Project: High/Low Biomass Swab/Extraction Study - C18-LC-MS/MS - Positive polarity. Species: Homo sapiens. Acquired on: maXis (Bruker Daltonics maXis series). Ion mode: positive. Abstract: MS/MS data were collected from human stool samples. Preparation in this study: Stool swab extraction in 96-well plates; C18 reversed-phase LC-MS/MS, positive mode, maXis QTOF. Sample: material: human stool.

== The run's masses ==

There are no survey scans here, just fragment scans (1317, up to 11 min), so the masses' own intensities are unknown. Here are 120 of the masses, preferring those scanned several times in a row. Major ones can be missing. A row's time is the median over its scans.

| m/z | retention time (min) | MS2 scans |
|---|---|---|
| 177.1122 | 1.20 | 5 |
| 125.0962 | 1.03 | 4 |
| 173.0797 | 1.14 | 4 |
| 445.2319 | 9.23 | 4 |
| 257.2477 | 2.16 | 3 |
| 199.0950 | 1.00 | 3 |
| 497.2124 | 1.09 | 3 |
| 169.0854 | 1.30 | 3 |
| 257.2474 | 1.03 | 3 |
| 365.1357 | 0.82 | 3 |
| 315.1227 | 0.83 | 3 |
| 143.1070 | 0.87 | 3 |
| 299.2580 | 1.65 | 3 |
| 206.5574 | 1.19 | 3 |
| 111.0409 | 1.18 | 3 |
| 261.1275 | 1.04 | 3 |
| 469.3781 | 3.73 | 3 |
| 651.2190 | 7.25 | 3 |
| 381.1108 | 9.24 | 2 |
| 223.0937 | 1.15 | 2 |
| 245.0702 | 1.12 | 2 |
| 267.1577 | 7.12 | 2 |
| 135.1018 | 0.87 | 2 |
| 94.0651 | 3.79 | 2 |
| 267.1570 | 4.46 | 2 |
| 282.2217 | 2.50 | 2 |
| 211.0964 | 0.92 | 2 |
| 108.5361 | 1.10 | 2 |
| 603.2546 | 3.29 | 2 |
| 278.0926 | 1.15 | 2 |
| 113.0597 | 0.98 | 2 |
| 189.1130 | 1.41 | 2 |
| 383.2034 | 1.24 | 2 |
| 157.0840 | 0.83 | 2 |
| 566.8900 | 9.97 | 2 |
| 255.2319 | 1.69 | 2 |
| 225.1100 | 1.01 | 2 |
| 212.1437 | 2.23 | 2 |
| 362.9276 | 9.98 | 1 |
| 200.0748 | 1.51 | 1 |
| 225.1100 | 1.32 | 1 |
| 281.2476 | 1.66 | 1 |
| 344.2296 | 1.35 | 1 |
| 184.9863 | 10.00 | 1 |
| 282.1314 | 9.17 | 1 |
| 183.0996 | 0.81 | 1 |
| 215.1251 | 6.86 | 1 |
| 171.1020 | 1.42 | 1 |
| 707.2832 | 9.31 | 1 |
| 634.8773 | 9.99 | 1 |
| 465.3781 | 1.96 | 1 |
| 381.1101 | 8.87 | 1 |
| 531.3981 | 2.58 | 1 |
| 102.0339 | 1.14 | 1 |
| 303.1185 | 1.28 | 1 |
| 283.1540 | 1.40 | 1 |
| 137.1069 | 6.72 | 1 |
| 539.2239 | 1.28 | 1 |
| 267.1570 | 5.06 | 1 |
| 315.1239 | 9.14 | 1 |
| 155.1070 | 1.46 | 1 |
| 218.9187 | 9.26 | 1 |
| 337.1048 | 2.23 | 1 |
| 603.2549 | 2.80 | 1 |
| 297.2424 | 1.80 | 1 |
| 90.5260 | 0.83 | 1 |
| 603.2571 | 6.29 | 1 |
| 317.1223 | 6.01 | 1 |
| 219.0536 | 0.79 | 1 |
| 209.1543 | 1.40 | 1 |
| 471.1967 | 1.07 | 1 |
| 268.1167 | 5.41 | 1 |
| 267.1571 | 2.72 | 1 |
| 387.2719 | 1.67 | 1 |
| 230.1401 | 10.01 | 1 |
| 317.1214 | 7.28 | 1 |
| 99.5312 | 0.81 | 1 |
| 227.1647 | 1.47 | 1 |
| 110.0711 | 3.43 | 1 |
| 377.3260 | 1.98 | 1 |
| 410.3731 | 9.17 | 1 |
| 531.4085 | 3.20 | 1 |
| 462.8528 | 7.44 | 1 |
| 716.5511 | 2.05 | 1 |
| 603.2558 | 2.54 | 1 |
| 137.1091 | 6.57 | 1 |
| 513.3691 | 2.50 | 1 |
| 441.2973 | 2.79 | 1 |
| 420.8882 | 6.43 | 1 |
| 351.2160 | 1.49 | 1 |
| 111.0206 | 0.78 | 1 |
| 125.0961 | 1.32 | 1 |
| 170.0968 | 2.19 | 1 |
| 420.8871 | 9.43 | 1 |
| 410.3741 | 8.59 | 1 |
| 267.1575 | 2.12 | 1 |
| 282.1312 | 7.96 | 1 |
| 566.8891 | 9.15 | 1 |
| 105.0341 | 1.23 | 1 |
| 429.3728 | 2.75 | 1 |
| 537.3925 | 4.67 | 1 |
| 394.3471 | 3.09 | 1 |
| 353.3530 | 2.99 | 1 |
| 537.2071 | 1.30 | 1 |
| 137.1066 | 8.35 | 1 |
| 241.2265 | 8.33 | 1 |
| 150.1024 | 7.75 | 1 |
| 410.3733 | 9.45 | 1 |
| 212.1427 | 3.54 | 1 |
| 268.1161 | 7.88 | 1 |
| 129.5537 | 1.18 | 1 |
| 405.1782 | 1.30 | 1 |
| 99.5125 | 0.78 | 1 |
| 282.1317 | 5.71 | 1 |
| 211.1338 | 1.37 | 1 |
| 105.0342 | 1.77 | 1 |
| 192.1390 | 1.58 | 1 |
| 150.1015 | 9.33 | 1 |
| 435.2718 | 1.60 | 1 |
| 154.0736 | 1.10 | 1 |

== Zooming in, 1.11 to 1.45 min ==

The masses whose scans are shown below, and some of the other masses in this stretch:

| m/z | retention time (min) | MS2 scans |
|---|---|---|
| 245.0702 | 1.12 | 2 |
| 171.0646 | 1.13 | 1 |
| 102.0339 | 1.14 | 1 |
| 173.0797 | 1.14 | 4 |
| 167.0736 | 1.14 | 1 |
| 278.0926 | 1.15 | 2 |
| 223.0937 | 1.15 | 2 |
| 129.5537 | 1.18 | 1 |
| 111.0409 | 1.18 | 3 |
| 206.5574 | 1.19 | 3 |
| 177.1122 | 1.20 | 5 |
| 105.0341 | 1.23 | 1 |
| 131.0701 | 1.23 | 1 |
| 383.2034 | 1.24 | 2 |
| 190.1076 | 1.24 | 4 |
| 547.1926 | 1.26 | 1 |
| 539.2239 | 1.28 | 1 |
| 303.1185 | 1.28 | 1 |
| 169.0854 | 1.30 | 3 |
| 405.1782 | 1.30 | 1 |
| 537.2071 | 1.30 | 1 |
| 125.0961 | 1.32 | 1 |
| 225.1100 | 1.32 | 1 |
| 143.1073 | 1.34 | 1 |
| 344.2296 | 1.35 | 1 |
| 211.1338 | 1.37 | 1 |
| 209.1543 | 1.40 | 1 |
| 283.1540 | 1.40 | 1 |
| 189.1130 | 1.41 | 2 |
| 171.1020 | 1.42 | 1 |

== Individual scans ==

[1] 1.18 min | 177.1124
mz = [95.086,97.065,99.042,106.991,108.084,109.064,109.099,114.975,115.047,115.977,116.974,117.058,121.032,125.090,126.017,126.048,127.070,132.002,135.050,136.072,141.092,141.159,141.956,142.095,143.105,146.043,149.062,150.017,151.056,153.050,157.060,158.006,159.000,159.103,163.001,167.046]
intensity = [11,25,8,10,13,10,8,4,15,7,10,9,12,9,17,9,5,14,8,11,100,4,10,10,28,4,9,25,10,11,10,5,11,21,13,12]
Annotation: Tentative composition C8H17O4+.

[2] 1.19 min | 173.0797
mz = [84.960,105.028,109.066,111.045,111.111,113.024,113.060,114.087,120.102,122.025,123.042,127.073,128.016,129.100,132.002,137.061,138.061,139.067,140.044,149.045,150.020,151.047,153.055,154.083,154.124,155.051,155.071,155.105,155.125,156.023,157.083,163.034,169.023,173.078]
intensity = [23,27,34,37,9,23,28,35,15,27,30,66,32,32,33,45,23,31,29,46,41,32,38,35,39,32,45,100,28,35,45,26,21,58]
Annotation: By mass alone: 113.024 C5H5O3+.

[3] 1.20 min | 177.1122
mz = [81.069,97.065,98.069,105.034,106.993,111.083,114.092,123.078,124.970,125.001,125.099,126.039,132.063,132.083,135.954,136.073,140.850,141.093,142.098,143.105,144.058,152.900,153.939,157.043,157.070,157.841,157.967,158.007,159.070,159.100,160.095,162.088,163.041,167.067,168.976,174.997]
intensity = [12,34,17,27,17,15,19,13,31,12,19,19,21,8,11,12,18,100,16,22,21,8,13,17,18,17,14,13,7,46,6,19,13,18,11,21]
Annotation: Tentative composition C8H17O4+. Some main peaks are unassigned, so the spectrum may be mixed.

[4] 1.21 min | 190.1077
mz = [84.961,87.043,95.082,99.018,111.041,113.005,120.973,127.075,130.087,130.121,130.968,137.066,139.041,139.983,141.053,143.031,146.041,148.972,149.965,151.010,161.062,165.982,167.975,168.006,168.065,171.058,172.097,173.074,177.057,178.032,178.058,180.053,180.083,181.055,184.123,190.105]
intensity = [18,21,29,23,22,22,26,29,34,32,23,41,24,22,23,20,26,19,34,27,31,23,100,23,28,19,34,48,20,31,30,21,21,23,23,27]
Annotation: Tentative composition C8H16NO4+. Some main peaks are unassigned, so the spectrum may be mixed.

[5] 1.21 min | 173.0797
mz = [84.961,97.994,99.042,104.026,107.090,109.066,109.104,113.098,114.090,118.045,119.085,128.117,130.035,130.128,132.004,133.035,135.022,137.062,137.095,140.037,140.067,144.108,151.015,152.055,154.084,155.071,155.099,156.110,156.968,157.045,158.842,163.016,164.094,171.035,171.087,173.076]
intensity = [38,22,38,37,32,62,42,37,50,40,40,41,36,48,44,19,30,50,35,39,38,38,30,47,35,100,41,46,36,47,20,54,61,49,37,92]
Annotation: Not annotated.

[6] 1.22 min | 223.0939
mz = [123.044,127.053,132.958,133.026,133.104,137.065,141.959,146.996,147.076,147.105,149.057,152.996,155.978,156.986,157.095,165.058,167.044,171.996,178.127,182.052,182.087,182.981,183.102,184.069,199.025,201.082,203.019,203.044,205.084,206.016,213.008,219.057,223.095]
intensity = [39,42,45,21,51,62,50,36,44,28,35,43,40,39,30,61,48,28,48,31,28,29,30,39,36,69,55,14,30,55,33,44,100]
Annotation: Mass differences fit H2O to 205.084. By mass alone: 147.076 C5H11N2O3+.

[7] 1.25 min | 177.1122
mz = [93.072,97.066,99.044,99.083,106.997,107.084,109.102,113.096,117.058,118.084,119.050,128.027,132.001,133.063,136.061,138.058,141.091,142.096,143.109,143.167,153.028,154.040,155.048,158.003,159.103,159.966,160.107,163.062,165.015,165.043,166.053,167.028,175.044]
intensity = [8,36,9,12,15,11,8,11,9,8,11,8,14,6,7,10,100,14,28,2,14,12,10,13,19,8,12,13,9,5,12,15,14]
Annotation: Ion formula C8H17O4+; adduct and structure open. Some main peaks are unassigned, so the spectrum may be mixed.

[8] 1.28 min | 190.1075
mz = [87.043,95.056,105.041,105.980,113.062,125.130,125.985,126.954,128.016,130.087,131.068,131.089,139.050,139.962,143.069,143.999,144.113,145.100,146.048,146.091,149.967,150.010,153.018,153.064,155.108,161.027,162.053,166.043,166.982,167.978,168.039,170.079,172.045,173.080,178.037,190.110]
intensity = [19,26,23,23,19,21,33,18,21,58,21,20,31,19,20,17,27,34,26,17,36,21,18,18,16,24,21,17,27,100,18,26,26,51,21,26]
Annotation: Tentative composition C8H16NO4+. Some main peaks are unassigned, so the spectrum may be mixed.

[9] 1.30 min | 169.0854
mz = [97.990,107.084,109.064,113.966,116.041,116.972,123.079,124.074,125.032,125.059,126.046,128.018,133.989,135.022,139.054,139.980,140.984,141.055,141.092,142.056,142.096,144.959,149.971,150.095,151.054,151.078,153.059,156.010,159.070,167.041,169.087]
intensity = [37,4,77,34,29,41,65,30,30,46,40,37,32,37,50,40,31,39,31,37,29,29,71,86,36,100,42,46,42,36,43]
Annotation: Tentative composition C9H13O3+. Some main peaks are unassigned, so the spectrum may be mixed.

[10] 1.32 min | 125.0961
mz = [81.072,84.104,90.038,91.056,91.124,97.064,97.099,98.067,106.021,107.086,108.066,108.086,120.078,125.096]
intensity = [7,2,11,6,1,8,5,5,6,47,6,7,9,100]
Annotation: Tentative composition C8H13O+.

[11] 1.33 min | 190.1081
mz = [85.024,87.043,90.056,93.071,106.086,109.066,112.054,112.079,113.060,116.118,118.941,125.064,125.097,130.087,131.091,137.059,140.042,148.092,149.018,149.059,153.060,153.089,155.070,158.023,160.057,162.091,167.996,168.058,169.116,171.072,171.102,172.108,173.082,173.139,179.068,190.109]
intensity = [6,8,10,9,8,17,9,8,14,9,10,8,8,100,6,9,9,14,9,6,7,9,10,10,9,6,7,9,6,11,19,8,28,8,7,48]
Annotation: Tentative composition C8H16NO4+. Estimated probability 0.87.
Assigned peaks:
  190.109: C8H16NO4+ (precursor)
  173.082: C8H13O4+ (loss of NH3)
  155.070: C8H11O3+ (loss of H2O + NH3)
  137.059: C8H9O2+ (loss of 2 H2O + NH3)
  130.087: C6H12NO2+ (loss of C2H4O2)
  113.060: C6H9O2+ (loss of C2H7NO2)
  109.066: C7H9O+
  106.086: C4H12NO2+ (loss of C4H4O2)
  93.071: C7H9+
  90.056: C3H8NO2+
  87.043: C4H7O2+

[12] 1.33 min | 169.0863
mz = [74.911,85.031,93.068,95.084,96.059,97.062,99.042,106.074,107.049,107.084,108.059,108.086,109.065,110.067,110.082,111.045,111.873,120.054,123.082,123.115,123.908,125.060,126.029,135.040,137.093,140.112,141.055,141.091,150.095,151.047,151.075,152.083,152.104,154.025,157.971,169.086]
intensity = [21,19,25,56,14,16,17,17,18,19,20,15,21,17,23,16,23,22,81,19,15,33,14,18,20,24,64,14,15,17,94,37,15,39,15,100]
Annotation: Ion formula C9H13O3+; adduct and structure open.

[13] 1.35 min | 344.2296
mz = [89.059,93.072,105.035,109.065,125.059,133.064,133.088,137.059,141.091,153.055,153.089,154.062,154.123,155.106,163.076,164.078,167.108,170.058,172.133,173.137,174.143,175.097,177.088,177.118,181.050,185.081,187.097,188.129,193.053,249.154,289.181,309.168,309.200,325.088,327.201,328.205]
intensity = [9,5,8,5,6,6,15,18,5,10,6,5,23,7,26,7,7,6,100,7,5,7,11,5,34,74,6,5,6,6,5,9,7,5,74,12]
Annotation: Mass differences fit NH3 to 327.201. By mass alone: 89.059 C4H9O2+.

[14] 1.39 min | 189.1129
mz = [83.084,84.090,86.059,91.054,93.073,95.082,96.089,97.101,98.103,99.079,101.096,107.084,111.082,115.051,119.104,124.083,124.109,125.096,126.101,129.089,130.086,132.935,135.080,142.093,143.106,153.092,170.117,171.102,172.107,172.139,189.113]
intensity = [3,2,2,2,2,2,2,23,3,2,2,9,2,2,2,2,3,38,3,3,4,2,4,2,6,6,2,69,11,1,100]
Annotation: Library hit: Azelaic acid; C9H16O4; [M+H]+; O=C(O)CCCCCCCC(=O)O. Shorthand FA 9:1;O2. Isomers are not excluded. Class: Lipids and lipid-like molecules > Fatty Acyls.
Assigned peaks:
  189.113: C9H17O4+ (precursor)
  171.102: C9H15O3+ (loss of H2O)
  153.092: C9H13O2+ (loss of 2 H2O)
  143.106: C8H15O2+ (loss of CH2O2)
  135.080: C9H11O+ (loss of 3 H2O)
  125.096: C8H13O+ (loss of CH2O2 + H2O)
  111.082: C7H11O+ (loss of C2H6O3)
  101.096: C6H13O+ (loss of C3H4O3)
  97.101: C7H13+ (loss of C2H4O4)
  91.054: C7H7+
  83.084: C6H11+

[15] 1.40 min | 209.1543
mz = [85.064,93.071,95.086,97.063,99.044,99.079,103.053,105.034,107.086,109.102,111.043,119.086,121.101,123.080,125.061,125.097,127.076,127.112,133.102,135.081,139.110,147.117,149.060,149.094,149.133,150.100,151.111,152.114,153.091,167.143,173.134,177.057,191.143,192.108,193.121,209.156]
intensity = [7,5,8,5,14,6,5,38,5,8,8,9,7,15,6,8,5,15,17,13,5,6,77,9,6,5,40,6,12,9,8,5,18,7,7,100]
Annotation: Likely formula C13H20O2 ([M+H]+, ion C13H21O2+). Estimated probability 1.00.
Possible structures for C13H20O2 [M+H]+ (probability):
  CC(=O)C=CC12OC1(C)CCCC2(C)C: 39%
  other: 61%
Assigned peaks:
  209.156: C13H21O2+ (precursor)
  193.121: C12H17O2+ (loss of CH4)
  191.143: C13H19O+ (loss of H2O)
  173.134: C13H17+ (loss of 2 H2O)
  167.143: C11H19O+ (loss of C2H2O)
  153.091: C9H13O2+ (loss of C4H8)
  151.111: C10H15O+ (loss of C3H6O)
  149.133: C11H17+ (loss of C2H4O2)
  147.117: C11H15+ (loss of C2H6O2)
  135.081: C9H11O+ (loss of C4H10O)
  133.102: C10H13+ (loss of C3H8O2)
  127.112: C8H15O+ (loss of C5H6O)
  127.076: C7H11O2+ (loss of C6H10)
  125.097: C8H13O+ (loss of C5H8O)
  125.061: C7H9O2+ (loss of C6H12)
  123.080: C8H11O+ (loss of C5H10O)
  121.101: C9H13+ (loss of C4H8O2)
  119.086: C9H11+ (loss of C4H10O2)
  111.043: C6H7O2+ (loss of C7H14)
  109.102: C8H13+
  107.086: C8H11+
  105.034: C7H5O+
  103.053: C8H7+
  99.079: C6H11O+
  99.044: C5H7O2+
  97.063: C6H9O+
  95.086: C7H11+
  93.071: C7H9+
  85.064: C5H9O+

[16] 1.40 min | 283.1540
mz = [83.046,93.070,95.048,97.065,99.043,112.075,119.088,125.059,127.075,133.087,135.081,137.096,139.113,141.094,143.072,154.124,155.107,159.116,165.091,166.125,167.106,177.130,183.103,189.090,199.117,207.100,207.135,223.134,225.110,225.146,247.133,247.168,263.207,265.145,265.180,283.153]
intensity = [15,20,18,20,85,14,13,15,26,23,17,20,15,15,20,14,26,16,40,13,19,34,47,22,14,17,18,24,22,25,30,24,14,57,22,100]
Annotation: Likely formula C15H22O5 ([M+H]+, ion C15H23O5+). Estimated probability 0.84.
Possible structures for C15H22O5 [M+H]+ (probability):
  artemisinin, CC1CCC2C(C)C(=O)OC3OC4(C)CCC1C32OO4: 45%
  Pleurospiroketal A, C=C1C2CCC(C)(O)C(O)C2OC12OC(C)(C)CC2=O: 19%
  CC1COC2OC3(C)CCC4C(C)C(=O)CC1C24OO3: 7%
  CC1CCC2C(C)(C=O)OC3OC4(C)CCC1C32OO4: 6%
  CC1CCC2C(C)C(=O)OC3OC(C)C4CC1C32OO4: 5%
  other: 18%
Assigned peaks:
  283.153: C15H23O5+ (precursor)
  265.145: C15H21O4+ (loss of H2O)
  247.133: C15H19O3+ (loss of 2 H2O)
  223.134: C13H19O3+ (loss of C2H4O2)
  207.100: C12H15O3+ (loss of C3H8O2)
  189.090: C12H13O2+
  183.103: C10H15O3+
  167.106: C10H15O2+
  165.091: C10H13O2+
  159.116: C12H15+
  155.107: C9H15O2+
  139.113: C9H15O+
  137.096: C9H13O+
  135.081: C9H11O+
  133.087: C6H13O3+
  127.075: C7H11O2+
  125.059: C7H9O2+
  99.043: C5H7O2+
  97.065: C6H9O+
  95.048: C6H7O+
  93.070: C7H9+

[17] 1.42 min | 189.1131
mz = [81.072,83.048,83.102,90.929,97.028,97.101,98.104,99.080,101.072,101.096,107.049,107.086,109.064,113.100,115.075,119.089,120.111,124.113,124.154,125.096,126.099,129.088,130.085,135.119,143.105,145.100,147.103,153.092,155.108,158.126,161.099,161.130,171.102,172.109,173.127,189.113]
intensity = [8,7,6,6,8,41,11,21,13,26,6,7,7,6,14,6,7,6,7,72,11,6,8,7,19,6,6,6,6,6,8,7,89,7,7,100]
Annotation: Ion formula C9H17O4+; adduct and structure open. Estimated probability 1.00.
Assigned peaks:
  189.113: C9H17O4+ (precursor)
  171.102: C9H15O3+ (loss of H2O)
  153.092: C9H13O2+ (loss of 2 H2O)
  125.096: C8H13O+ (loss of CH2O2 + H2O)
  115.075: C6H11O2+ (loss of C3H6O2)
  109.064: C7H9O+
  107.086: C8H11+
  107.049: C7H7O+
  101.096: C6H13O+ (loss of C3H4O3)
  99.080: C6H11O+ (loss of C3H6O3)
  97.101: C7H13+ (loss of C2H4O4)
  97.028: C5H5O2+
  83.048: C5H7O+

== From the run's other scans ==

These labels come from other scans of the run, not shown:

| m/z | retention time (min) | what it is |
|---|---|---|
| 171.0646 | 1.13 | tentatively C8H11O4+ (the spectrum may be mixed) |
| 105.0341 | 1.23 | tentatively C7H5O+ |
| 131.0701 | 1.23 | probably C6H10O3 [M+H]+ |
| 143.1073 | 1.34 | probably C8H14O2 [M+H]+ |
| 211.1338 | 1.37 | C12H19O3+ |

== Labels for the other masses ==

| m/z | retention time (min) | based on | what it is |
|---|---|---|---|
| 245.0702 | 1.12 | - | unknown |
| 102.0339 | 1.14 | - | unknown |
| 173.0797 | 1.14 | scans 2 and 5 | unknown |
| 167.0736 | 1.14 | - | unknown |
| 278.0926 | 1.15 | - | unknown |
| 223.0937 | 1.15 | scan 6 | unknown |
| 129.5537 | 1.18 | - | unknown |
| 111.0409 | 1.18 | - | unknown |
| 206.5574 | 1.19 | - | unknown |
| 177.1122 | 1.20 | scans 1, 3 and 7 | tentatively C8H17O4+ |
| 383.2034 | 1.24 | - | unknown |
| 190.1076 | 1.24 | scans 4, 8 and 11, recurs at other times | tentatively C8H16NO4+ (the spectrum may be mixed) (perhaps background, or a peak's tail) |
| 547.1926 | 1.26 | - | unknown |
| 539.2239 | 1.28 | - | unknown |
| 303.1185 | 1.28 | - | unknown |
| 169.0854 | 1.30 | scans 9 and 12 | tentatively C9H13O3+ (the spectrum may be mixed) |
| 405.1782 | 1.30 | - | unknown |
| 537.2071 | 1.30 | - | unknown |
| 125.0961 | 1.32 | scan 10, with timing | probably [M+H-H2O]+ of the molecule that gives 143.1073 (C8H14O2) |
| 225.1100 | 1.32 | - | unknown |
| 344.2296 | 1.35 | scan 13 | unknown |
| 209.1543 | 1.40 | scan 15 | probably C13H20O2 [M+H]+ |
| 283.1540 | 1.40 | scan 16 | probably C15H22O5 [M+H]+ |
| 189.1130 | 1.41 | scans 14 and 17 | putatively Azelaic acid, C9H16O4 [M+H]+ |
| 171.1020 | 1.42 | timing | probably [M+H-H2O]+ of the molecule that gives 189.1130 (putatively Azelaic acid) |

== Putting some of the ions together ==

- At 1.34 min, 2 masses probably come from one molecule, C8H14O2: 143.1073 [M+H]+ and 125.0961 [M+H-H2O]+.
- At 1.41 min, 2 masses probably come from one molecule, putatively Azelaic acid (C9H16O4): 189.1130 [M+H]+ and 171.1020 [M+H-H2O]+.